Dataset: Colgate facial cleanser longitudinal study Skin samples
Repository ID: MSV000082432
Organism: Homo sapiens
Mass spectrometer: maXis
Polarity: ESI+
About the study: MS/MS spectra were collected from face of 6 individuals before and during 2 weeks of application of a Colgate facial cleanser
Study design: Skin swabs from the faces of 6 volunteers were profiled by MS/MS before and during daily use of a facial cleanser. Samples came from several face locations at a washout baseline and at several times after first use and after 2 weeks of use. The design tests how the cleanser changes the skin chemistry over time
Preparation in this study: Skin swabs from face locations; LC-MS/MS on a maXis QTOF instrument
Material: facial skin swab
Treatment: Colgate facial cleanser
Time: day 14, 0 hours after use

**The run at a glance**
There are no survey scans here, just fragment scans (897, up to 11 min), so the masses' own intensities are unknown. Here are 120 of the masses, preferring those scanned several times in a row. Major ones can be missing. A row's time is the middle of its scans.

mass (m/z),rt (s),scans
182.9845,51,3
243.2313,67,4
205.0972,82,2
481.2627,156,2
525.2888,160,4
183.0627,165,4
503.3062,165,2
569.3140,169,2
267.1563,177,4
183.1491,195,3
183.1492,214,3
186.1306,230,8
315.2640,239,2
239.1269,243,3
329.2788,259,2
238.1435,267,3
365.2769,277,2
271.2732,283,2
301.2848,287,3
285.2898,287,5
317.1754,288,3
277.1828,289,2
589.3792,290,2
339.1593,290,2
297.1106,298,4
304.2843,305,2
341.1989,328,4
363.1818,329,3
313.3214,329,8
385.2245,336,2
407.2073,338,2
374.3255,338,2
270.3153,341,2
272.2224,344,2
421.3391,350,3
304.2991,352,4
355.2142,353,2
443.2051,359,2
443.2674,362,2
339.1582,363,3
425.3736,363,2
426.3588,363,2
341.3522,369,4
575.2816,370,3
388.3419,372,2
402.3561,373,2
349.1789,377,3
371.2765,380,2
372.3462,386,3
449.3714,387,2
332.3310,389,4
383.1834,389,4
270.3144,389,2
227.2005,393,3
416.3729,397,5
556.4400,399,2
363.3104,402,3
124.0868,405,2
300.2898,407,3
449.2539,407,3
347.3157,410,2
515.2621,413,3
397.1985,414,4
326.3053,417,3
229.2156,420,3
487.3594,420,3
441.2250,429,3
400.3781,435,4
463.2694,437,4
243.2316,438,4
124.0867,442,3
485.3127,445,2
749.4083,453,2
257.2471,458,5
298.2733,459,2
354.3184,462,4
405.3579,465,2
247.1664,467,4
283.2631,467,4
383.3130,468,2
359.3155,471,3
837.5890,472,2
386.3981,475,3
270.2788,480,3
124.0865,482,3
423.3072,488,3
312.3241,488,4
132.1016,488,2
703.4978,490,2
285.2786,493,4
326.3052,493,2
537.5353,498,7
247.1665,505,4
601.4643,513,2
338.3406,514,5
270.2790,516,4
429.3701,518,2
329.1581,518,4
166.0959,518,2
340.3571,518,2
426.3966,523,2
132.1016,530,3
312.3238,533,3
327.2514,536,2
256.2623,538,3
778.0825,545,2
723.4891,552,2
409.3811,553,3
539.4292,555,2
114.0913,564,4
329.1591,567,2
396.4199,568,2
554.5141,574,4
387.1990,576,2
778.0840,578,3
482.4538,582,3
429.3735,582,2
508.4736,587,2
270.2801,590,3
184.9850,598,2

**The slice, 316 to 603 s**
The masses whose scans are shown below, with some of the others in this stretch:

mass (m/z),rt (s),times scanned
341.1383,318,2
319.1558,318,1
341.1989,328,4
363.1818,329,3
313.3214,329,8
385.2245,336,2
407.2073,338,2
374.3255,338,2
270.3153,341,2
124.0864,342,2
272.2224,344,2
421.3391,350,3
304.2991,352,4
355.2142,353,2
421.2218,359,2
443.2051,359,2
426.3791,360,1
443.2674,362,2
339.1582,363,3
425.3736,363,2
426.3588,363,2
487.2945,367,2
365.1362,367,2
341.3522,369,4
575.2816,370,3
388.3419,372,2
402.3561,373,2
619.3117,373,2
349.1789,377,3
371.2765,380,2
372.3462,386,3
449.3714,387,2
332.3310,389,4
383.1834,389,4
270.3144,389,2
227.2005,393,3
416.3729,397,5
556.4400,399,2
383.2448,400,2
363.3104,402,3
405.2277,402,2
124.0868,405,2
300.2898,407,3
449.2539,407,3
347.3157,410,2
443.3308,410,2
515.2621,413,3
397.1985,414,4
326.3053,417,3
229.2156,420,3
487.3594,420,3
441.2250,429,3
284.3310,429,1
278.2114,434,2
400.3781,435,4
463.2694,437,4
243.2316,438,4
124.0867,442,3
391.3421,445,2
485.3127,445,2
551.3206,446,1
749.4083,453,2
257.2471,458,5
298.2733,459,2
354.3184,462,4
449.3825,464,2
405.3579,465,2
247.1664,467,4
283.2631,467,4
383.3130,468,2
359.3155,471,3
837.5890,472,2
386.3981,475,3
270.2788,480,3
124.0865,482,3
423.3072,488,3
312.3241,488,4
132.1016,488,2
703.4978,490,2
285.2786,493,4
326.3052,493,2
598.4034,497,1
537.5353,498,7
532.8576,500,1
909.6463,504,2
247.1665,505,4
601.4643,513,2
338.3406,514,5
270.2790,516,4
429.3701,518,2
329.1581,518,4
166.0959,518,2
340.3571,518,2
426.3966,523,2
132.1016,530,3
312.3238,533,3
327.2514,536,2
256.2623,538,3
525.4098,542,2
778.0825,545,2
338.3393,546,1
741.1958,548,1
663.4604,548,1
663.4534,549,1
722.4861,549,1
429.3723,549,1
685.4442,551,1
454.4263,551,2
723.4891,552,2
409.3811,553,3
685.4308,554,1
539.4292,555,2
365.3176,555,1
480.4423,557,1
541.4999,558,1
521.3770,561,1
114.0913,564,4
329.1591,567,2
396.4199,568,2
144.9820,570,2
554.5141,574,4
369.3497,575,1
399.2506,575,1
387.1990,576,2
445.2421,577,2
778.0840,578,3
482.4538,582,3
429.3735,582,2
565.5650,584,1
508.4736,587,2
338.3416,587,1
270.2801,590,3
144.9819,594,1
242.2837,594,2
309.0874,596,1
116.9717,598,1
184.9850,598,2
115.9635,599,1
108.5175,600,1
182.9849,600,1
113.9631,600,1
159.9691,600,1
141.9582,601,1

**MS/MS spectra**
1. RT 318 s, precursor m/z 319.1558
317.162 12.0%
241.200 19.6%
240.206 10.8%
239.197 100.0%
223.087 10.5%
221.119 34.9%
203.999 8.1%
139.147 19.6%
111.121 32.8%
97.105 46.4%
Mass differences fit SO3 to 239.197. Small ions: 139.147 C10H19+.

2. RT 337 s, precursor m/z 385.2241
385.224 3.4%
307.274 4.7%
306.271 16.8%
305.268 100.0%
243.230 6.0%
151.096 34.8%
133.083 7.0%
[M+H]+ of C17H36O7S; a weak lead is 2-[2-(2-undecoxyethoxy)ethoxy]ethyl hydrogen sulfate, CCCCCCCCCCCOCCOCCOCCOS(=O)(=O)O or something close to it. Class: Organic sulfuric acids and derivatives.
Peaks: m/z 385.224 precursor; m/z 305.268 C17H37O4+ (loss of SO3); m/z 243.230 C15H31O2+; m/z 151.096 C6H15O4+

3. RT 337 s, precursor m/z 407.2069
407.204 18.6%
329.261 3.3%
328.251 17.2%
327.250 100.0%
Comes out with scan 2, and the two masses fit one molecule, C17H36O7S, as [M+H]+ there and [M+Na]+ here. The ion is then C17H36NaO7S+.
Peaks: m/z 407.204 precursor; m/z 327.250 C17H36NaO4+ (loss of SO3)
Chance of each structure for C17H36O7S [M+Na]+: 2-[2-(2-undecoxyethoxy)ethoxy]ethyl hydrogen sulfate, CCCCCCCCCCCOCCOCCOCCOS(=O)(=O)O, p=46%; something else, p=54%

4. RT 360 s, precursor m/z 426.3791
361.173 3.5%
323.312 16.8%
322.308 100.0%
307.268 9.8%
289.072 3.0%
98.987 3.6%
Tentative composition C25H49N2O3+. The selected precursor is its M+1 isotope peak.

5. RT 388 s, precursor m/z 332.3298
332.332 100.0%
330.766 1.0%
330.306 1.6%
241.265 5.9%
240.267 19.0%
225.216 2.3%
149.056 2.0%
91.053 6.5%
[M]+ of C23H42N: Benzyl-dimethyl-tetradecylammonium, CCCCCCCCCCCCCC[N+](C)(C)Cc1ccccc1, or an isomer much like it. Class: Benzene and substituted derivatives.
Peaks: m/z 332.332 precursor; m/z 240.267 C16H34N+ (loss of C7H8); m/z 91.053 C7H7+

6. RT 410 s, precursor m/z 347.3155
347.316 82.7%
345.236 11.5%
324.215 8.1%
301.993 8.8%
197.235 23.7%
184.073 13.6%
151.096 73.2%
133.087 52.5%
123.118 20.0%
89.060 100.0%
Composition C20H43O4+; not identified further. Class: Organooxygen compounds. Possibly formed in the source.
Peaks: m/z 347.316 precursor; m/z 151.096 C6H15O4+

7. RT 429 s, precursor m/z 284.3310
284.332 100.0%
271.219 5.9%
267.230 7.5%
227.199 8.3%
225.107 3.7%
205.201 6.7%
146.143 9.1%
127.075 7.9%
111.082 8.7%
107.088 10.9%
Tentative composition C19H42N+.

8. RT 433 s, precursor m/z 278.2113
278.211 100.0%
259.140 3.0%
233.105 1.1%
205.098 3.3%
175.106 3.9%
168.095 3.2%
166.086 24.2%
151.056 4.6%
Ion C17H28NO2+, likely [M+H]+ of C17H27NO2; structure open.
Peaks: m/z 278.211 precursor; m/z 166.086 C9H12NO2+
Chance of each structure for C17H27NO2 [M+H]+: 2-Ethylhexyl 4-(dimethylamino)benzoate, CCCCC(CC)COC(=O)c1ccc(N(C)C)cc1, p=47%; octyl 4-(dimethylamino)benzoate, CCCCCCCCOC(=O)c1ccc(N(C)C)cc1, p=3%; something else, p=50%

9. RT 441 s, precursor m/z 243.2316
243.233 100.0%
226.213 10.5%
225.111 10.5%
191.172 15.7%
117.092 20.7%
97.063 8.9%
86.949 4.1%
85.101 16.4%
Ion C15H31O2+, likely [M+H]+ of C15H30O2; structure open. Class: Fatty Acyls.
Peaks: m/z 243.233 precursor; m/z 117.092 C6H13O2+; m/z 97.063 C6H9O+; m/z 85.101 C6H13+
Chance of each structure for C15H30O2 [M+H]+: Methyl tetradecanoate, CCCCCCCCCCCCCC(=O)OC, p=41%; 7-methyloctyl hexanoate, CCCCCC(=O)OCCCCCCC(C)C, p=17%; nonyl hexanoate, CCCCCCCCCOC(=O)CCCCC, p=7%; Tridecyl acetate, CCCCCCCCCCCCCOC(C)=O, p=5%; something else, p=30%

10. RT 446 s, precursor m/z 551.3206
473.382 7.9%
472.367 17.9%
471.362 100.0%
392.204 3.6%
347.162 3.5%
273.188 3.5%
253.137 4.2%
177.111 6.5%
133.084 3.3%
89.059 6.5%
Ion C25H52NaO9S+, likely [M+Na]+ of C25H52O9S; structure open.
Peaks: m/z 471.362 C25H52NaO6+ (loss of SO3); m/z 177.111 C8H17O4+; m/z 89.059 C4H9O2+
Chance of each structure for C25H52O9S [M+Na]+: CCCCCCCCCCCCCCCOCCOCCOCCOCCOCCOS(=O)(=O)O, p=39%; CCCCCCCCCCCCCCCCOCC(O)COCCOCCOCCOS(=O)(=O)O (in silico), p=3%; something else, p=58%

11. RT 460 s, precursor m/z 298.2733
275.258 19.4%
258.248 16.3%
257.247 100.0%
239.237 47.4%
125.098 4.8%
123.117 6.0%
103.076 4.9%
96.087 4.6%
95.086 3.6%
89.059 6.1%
Composition C18H36NO2+; not identified further.
Peaks: m/z 257.247 C16H33O2+ (loss of C2H3N); m/z 239.237 C16H31O+ (loss of C2H5NO); m/z 123.117 C9H15+; m/z 103.076 C5H11O2+

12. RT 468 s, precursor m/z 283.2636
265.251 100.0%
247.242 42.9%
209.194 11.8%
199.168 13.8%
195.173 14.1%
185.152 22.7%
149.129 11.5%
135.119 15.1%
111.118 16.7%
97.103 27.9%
Composition C18H35O2+; not identified further.
Peaks: m/z 265.251 C18H33O+ (loss of H2O); m/z 247.242 C18H31+ (loss of 2 H2O); m/z 199.168 C12H23O2+ (loss of C6H12); m/z 195.173 C13H23O+ (loss of C5H12O); m/z 111.118 C8H15+

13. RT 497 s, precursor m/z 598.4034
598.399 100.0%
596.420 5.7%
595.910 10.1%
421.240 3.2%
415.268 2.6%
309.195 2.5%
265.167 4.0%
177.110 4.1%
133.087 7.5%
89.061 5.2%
Small ions: 89.061 C4H9O2+.

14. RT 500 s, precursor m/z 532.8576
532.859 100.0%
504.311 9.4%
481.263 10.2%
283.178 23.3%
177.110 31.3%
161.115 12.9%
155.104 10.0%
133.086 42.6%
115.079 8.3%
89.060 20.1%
Small ions: 89.060 C4H9O2+.

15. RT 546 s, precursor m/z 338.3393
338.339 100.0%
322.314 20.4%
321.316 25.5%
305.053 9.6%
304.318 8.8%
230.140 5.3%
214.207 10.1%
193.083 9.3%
Tentative composition C22H44NO+.

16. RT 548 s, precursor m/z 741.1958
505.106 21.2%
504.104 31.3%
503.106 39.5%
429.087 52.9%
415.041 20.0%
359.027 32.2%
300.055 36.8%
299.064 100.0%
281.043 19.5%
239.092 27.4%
Likely siloxane background ion. This scan alone may not settle the call.

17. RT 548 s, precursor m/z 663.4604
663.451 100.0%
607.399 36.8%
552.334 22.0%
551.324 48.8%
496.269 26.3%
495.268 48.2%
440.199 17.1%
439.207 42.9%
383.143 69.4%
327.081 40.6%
Mass differences fit C4H8 to 607.399.

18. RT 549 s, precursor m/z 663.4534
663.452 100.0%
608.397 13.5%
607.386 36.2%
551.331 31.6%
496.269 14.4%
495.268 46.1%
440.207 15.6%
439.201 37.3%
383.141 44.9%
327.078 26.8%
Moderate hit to Tris(2,4-di-tert-butylphenyl)phosphate, CC(C)(C)c1ccc(OP(=O)(Oc2ccc(C(C)(C)C)cc2C(C)(C)C)Oc2ccc(C(C)(C)C)cc2C(C)(C)C)c(C(C)(C)C)c1; C42H63O4P as [M+H]+. The formula is firmer than the structure. (Organic acids and derivatives / Organic phosphoric acids and derivatives).
Peaks: m/z 551.331 C34H48O4P+; m/z 495.268 C30H40O4P+; m/z 439.201 C26H32O4P+; m/z 383.141 C22H24O4P+

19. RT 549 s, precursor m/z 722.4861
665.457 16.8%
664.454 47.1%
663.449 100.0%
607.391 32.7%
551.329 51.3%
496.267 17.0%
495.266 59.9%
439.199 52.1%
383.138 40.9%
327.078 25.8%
Tentative composition C44H69NO5P+.
Peaks: m/z 663.449 C42H64O4P+ (loss of C2H5NO); m/z 607.391 C38H56O4P+; m/z 551.329 C34H48O4P+; m/z 495.266 C30H40O4P+; m/z 439.199 C26H32O4P+; m/z 383.138 C22H24O4P+

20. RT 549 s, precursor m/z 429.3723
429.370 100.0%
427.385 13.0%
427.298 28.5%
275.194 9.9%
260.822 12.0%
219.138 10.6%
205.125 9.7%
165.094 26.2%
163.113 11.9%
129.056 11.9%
Composition C29H49O2+; not identified further. This scan alone may not settle the call.

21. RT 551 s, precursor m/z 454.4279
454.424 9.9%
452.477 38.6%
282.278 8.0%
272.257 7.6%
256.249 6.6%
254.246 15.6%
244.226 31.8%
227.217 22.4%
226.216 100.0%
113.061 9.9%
Ion C28H56NO3+, likely [M+H]+ of C28H55NO3; structure open. Class: Fatty Acyls.
Peaks: m/z 454.424 precursor; m/z 282.278 C18H36NO+; m/z 272.257 C16H34NO2+; m/z 254.246 C16H32NO+; m/z 244.226 C14H30NO2+; m/z 226.216 C14H28NO+; m/z 113.061 C6H9O2+
Chance of each structure for C28H55NO3 [M+H]+: CCCCCCCCCCCCCC(=O)OCCNC(=O)CCCCCCCCCCC (in silico), p=16%; N-dodecanoyl-N-(2-hydroxyethyl)tetradecanamide, CCCCCCCCCCCCCC(=O)N(CCO)C(=O)CCCCCCCCCCC, p=4%; something else, p=80%

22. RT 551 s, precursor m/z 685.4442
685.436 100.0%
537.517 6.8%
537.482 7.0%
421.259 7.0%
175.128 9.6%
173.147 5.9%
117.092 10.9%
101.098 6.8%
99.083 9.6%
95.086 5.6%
Small ions: 117.092 C6H13O2+, 95.086 C7H11+.

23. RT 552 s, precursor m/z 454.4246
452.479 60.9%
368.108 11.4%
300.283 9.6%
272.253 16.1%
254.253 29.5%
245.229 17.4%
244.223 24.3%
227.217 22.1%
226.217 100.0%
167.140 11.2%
Tentative composition C28H56NO3+. This scan alone may not settle the call. Some main peaks are unassigned, so the spectrum may be mixed.

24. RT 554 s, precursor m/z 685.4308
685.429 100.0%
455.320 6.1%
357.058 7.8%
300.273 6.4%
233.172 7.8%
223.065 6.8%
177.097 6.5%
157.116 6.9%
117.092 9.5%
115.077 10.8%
Elutes with scan 18, and the two masses fit one molecule, C42H63O4P, as [M+H]+ there and [M+Na]+ here. That would make the ion C42H63NaO4P+.

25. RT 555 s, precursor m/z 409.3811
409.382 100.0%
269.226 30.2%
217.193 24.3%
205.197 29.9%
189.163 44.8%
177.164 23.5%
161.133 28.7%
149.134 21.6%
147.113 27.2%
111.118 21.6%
Tentative composition C30H49+.

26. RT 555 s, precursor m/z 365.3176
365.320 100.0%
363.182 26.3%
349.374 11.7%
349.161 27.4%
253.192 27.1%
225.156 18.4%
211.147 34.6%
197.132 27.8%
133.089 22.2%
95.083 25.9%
Tentative composition C27H41+. This scan alone may not settle the call.

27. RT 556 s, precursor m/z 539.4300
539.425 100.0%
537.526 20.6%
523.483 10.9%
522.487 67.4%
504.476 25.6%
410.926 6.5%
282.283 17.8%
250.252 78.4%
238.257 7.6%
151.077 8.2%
Tentative composition C32H59O6+. The call may need more than this one scan. Some main peaks are unassigned, so the spectrum may be mixed.

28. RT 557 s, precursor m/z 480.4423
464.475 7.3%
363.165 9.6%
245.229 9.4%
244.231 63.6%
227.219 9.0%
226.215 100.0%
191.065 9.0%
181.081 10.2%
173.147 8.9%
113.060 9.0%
Tentative composition C30H58NO3+. This scan alone may not settle the call.
Peaks: m/z 226.215 C14H28NO+; m/z 113.060 C6H9O2+

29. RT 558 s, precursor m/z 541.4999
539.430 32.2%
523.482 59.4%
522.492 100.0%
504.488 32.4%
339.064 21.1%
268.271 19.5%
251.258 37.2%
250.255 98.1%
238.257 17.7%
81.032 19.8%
Tentative composition C33H66NO4+. The selected precursor is its M+1 isotope peak.

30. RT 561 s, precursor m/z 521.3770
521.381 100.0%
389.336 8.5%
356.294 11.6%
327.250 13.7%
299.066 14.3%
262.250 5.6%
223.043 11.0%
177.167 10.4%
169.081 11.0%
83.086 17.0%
Mass differences fit C5H8O4 to 389.336. Small ions: 83.086 C6H11+.

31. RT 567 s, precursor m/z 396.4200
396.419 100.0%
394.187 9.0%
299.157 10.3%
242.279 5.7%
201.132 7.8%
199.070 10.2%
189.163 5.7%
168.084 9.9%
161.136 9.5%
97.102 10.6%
Tentative composition C26H54NO+. This scan alone may not settle the call.

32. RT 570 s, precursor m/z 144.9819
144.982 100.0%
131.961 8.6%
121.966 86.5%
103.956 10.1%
Tentative composition C5H2N2NaS+. This scan alone may not settle the call.

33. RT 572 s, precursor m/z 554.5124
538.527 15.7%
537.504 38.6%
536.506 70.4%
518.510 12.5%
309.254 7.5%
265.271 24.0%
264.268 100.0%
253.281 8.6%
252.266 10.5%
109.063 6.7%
Likely the lipid Cer 34:1;O3 (C34H67NO4, [M+H]+).
Peaks: m/z 536.506 C34H66NO3+ (loss of H2O); m/z 264.268 C18H34N+; m/z 252.266 C17H34N+; m/z 109.063 C7H9O+

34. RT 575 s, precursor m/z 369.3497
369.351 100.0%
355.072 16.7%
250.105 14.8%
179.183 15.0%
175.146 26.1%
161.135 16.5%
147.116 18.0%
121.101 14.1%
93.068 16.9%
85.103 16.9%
Composition C27H45+; not identified further. This scan alone may not settle the call.

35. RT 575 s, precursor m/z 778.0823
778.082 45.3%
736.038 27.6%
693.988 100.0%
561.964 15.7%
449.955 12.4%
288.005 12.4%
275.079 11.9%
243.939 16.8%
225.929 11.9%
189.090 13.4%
Mass differences fit C3H6 to 736.038.

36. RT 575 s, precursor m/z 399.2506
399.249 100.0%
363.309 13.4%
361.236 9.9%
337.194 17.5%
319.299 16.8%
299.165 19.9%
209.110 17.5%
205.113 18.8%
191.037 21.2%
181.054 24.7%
Composition C18H40O7P+; not identified further. This scan alone may not settle the call.

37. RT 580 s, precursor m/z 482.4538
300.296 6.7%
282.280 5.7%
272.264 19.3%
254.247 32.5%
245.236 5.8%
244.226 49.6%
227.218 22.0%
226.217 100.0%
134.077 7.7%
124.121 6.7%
Ion C30H60NO3+, likely [M+H]+ of C30H59NO3; structure open. Class: Fatty Acyls.
Peaks: m/z 282.280 C18H36NO+; m/z 254.247 C16H32NO+; m/z 244.226 C14H30NO2+; m/z 226.217 C14H28NO+
Chance of each structure for C30H59NO3 [M+H]+: CCCCCCCCCCCCCCCC(=O)OCCNC(=O)CCCCCCCCCCC (in silico), p=16%; something else, p=84%

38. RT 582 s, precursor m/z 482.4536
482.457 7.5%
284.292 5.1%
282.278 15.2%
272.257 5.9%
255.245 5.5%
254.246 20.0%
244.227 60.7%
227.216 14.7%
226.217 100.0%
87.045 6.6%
Ion C30H60NO3+, likely [M+H]+ of C30H59NO3; structure open. Class: Fatty Acyls.
Peaks: m/z 482.457 precursor; m/z 284.292 C18H38NO+; m/z 282.278 C18H36NO+; m/z 272.257 C16H34NO2+; m/z 254.246 C16H32NO+; m/z 244.227 C14H30NO2+; m/z 226.217 C14H28NO+
Chance of each structure for C30H59NO3 [M+H]+: CCCCCCCCCCCCCCCC(=O)OCCNC(=O)CCCCCCCCCCC (in silico), p=16%; something else, p=84%

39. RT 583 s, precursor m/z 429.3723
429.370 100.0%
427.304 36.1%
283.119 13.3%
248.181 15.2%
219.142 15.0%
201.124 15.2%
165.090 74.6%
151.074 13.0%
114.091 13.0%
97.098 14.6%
Tentative composition C29H49O2+.

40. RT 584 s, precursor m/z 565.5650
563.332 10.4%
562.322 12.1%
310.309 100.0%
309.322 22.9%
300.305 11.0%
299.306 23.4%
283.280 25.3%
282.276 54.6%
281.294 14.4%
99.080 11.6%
Tentative composition C36H73N2O2+.
Peaks: m/z 310.309 C20H40NO+; m/z 299.306 C18H39N2O+; m/z 281.294 C18H37N2+; m/z 99.080 C6H11O+
Chance of each structure for C36H72N2O2 [M+H]+: N-[2-(hexadecanoylamino)ethyl]octadecanamide, CCCCCCCCCCCCCCCCCC(=O)NCCNC(=O)CCCCCCCCCCCCCCC, p=20%; N-[4-(hexadecanoylamino)butyl]hexadecanamide, CCCCCCCCCCCCCCCC(=O)NCCCCNC(=O)CCCCCCCCCCCCCCC, p=14%; something else, p=66%

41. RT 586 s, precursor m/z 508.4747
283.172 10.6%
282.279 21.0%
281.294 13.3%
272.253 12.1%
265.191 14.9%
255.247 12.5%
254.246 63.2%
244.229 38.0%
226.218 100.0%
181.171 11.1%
Tentative composition C32H62NO3+. This scan alone may not settle the call.
Peaks: m/z 282.279 C18H36NO+; m/z 254.246 C16H32NO+; m/z 226.218 C14H28NO+

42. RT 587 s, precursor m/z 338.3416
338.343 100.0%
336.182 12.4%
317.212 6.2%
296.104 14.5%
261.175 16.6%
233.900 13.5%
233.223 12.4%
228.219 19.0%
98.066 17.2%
Tentative composition C22H44NO+. This scan alone may not settle the call.

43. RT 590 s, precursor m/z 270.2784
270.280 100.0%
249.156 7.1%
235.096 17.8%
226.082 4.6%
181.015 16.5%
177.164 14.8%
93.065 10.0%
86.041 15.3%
Composition C17H36NO+; not identified further. This scan alone may not settle the call.

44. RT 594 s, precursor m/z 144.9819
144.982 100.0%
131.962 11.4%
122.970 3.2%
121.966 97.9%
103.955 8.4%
Likely inorganic or metal-containing ion.

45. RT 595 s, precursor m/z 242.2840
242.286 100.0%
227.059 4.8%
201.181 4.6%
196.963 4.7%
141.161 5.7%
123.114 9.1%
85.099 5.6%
Composition C16H36N+; not identified further.

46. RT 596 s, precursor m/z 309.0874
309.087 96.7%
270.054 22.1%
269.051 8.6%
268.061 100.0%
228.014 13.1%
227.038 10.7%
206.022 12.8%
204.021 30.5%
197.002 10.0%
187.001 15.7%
Tentative composition C17H14ClN4+. This scan alone may not settle the call.
Peaks: m/z 309.087 precursor; m/z 268.061 C15H11ClN3+ (loss of C2H3N); m/z 227.038 C13H8ClN2+ (loss of C4H6N2)

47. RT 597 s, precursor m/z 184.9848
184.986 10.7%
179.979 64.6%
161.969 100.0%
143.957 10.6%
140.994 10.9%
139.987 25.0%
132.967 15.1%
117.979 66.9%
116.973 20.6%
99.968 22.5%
Likely inorganic or metal-containing ion.

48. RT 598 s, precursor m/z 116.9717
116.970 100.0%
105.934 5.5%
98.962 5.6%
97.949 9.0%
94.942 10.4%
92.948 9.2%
Tentative composition C2H3ClNaO2+.

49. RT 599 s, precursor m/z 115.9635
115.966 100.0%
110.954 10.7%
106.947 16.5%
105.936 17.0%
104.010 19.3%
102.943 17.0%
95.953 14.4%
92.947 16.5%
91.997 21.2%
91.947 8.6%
Likely inorganic or metal-containing ion. This scan alone may not settle the call.

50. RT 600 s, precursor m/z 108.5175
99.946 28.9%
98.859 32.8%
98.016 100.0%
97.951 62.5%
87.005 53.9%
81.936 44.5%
Likely inorganic or metal-containing ion. This scan alone may not settle the call.

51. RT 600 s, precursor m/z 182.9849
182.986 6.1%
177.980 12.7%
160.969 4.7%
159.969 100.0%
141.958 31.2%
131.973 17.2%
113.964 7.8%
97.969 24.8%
Likely inorganic or metal-containing ion.

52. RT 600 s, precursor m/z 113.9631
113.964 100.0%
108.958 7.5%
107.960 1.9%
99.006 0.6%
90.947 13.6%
Likely iron adduct ion: FeC2H4NO+. This scan alone may not settle the call.

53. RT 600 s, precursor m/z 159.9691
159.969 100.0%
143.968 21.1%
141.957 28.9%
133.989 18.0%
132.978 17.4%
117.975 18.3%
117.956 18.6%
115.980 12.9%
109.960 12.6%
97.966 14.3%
Tentative composition C4H2NO4S+. This scan alone may not settle the call.

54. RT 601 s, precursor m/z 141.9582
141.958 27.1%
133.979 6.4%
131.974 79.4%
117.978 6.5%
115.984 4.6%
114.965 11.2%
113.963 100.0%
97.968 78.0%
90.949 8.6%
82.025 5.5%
Likely inorganic or metal-containing ion.

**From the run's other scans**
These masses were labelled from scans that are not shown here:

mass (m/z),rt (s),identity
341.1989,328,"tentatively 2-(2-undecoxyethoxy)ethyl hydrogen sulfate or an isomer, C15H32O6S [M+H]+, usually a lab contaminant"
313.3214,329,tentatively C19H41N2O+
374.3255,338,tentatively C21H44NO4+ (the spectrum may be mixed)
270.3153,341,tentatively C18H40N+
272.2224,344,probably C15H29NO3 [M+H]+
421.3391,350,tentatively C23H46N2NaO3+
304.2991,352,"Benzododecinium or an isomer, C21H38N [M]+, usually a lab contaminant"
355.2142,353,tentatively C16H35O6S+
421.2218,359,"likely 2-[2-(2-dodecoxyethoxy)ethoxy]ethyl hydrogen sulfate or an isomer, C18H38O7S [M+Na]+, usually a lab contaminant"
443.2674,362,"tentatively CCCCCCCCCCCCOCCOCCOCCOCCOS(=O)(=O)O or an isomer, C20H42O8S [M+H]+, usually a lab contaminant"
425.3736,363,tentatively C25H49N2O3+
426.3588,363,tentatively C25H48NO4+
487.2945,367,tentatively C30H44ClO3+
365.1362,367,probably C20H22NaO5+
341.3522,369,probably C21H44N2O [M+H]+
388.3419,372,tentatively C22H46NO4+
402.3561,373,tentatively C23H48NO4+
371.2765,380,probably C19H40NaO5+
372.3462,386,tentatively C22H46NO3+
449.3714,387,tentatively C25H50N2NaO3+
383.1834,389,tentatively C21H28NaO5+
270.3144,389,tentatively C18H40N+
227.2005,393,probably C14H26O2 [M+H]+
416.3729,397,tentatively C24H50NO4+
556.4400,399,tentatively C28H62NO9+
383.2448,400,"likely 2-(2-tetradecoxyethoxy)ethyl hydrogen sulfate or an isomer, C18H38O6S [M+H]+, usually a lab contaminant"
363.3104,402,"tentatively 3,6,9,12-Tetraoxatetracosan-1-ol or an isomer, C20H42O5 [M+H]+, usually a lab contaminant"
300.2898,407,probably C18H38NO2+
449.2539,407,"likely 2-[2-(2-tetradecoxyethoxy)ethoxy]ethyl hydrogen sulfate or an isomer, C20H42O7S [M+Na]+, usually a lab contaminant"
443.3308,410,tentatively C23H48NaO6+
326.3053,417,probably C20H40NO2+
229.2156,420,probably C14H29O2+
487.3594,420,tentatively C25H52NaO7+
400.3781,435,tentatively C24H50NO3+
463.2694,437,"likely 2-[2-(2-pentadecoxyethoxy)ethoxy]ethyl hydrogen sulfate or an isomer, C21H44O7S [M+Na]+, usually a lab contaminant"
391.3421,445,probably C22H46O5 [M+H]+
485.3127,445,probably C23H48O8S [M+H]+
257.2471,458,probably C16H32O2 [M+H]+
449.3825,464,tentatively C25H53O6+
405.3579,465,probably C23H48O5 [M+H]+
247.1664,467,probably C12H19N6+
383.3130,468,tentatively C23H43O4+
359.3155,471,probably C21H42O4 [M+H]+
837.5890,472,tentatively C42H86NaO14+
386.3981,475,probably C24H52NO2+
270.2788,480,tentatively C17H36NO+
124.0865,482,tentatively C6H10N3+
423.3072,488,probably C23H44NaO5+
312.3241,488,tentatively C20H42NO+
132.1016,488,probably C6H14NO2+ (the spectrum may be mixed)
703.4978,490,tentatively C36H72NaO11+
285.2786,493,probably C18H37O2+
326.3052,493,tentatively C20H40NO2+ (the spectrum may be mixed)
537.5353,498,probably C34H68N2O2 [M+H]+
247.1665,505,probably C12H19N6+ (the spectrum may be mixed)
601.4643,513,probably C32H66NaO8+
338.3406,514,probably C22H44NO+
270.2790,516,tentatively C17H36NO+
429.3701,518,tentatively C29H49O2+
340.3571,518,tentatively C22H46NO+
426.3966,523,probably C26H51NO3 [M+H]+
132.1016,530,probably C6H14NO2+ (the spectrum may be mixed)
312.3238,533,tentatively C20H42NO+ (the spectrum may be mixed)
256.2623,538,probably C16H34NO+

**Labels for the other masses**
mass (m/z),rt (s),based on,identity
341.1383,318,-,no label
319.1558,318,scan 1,no label
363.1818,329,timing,"probably [M+Na]+ of the molecule that gives 341.1989 (tentatively 2-(2-undecoxyethoxy)ethyl hydrogen sulfate or an isomer), usually a lab contaminant"
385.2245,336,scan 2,"tentatively 2-[2-(2-undecoxyethoxy)ethoxy]ethyl hydrogen sulfate or an isomer, C17H36O7S [M+H]+, usually a lab contaminant"
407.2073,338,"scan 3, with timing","probably [M+Na]+ of the molecule that gives 385.2245 (C17H36O7S), usually a lab contaminant"
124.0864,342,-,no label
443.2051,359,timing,"probably [M+2Na-H]+ of the molecule that gives 421.2218 (C18H38O7S), usually a lab contaminant"
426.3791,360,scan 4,perhaps an isotope peak of C25H49N2O3+
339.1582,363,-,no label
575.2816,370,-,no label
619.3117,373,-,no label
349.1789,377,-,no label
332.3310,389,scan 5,"Benzyl-dimethyl-tetradecylammonium or an isomer, C23H42N [M]+, usually a lab contaminant"
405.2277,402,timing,"probably [M+Na]+ of the molecule that gives 383.2448 (C18H38O6S), usually a lab contaminant"
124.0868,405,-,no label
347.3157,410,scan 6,C20H43O4+
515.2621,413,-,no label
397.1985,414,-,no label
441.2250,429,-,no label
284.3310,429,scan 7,tentatively C19H42N+
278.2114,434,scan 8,probably C17H27NO2 [M+H]+
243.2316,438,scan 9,probably C15H30O2 [M+H]+
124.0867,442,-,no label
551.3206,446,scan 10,probably C25H52O9S [M+Na]+
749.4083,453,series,"probably an ethoxylated polymer, one of a series with steps of C2H4O"
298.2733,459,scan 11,C18H36NO2+
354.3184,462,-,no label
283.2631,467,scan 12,C18H35O2+
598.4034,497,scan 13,no label
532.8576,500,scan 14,no label
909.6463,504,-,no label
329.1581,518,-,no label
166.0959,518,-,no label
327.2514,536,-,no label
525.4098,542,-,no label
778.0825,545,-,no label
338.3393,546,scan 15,tentatively C22H44NO+
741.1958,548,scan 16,probably a siloxane background ion
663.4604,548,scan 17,no label
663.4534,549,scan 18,"tentatively Tris(2,4-di-tert-butylphenyl)phosphate or an isomer, C42H63O4P [M+H]+, usually a lab contaminant"
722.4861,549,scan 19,tentatively C44H69NO5P+
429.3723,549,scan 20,probably C29H49O2+
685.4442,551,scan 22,no label
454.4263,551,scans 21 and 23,probably C28H55NO3 [M+H]+
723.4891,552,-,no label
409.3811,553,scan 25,tentatively C30H49+
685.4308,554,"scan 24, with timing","probably [M+Na]+ of the molecule that gives 663.4534 (tentatively Tris(2,4-di-tert-butylphenyl)phosphate or an isomer), usually a lab contaminant"
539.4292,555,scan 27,tentatively C32H59O6+ (the spectrum may be mixed)
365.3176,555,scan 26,tentatively C27H41+
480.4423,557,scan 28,tentatively C30H58NO3+
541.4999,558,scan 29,perhaps an isotope peak of C33H66NO4+
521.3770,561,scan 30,no label
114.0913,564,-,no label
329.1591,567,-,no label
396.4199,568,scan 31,tentatively C26H54NO+
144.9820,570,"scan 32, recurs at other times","tentatively C5H2N2NaS+ (perhaps background, or a peak's tail)"
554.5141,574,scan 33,"likely Cer 34:1;O3, C34H67NO4 [M+H]+"
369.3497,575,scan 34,probably C27H45+
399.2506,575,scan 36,probably C18H40O7P+
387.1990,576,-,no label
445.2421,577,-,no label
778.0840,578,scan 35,no label
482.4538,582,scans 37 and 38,probably C30H59NO3 [M+H]+
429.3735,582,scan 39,tentatively C29H49O2+
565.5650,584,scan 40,tentatively C36H73N2O2+
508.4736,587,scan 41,tentatively C32H62NO3+
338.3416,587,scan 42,tentatively C22H44NO+
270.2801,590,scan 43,probably C17H36NO+
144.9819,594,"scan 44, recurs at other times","probably an inorganic or metal-containing ion (perhaps background, or a peak's tail)"
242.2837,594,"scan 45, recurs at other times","probably C16H36N+ (perhaps background, or a peak's tail)"
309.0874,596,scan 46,tentatively C17H14ClN4+
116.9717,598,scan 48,tentatively C2H3ClNaO2+
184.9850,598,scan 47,probably an inorganic or metal-containing ion
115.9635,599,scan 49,probably an inorganic or metal-containing ion
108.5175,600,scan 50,probably an inorganic or metal-containing ion
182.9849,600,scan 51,probably an inorganic or metal-containing ion
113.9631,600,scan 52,probably an iron adduct ion
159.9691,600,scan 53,tentatively C4H2NO4S+
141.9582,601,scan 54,probably an inorganic or metal-containing ion

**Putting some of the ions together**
- At 328 s, 2 masses probably come from one molecule, tentatively 2-(2-undecoxyethoxy)ethyl hydrogen sulfate or an isomer (C15H32O6S), usually a lab contaminant: 341.1989 [M+H]+ and 363.1818 [M+Na]+.
- At 336 s, 2 masses probably come from one molecule, tentatively 2-[2-(2-undecoxyethoxy)ethoxy]ethyl hydrogen sulfate or an isomer (C17H36O7S), usually a lab contaminant: 385.2245 [M+H]+ and 407.2073 [M+Na]+.
- At 359 s, 2 masses probably come from one molecule, likely 2-[2-(2-dodecoxyethoxy)ethoxy]ethyl hydrogen sulfate or an isomer (C18H38O7S), usually a lab contaminant: 421.2218 [M+Na]+ and 443.2051 [M+2Na-H]+.
- At 400 s, 2 masses probably come from one molecule, likely 2-(2-tetradecoxyethoxy)ethyl hydrogen sulfate or an isomer (C18H38O6S), usually a lab contaminant: 383.2448 [M+H]+ and 405.2277 [M+Na]+.
- At 549 s, 2 masses probably come from one molecule, tentatively Tris(2,4-di-tert-butylphenyl)phosphate or an isomer (C42H63O4P), usually a lab contaminant: 663.4534 [M+H]+ and 685.4308 [M+Na]+.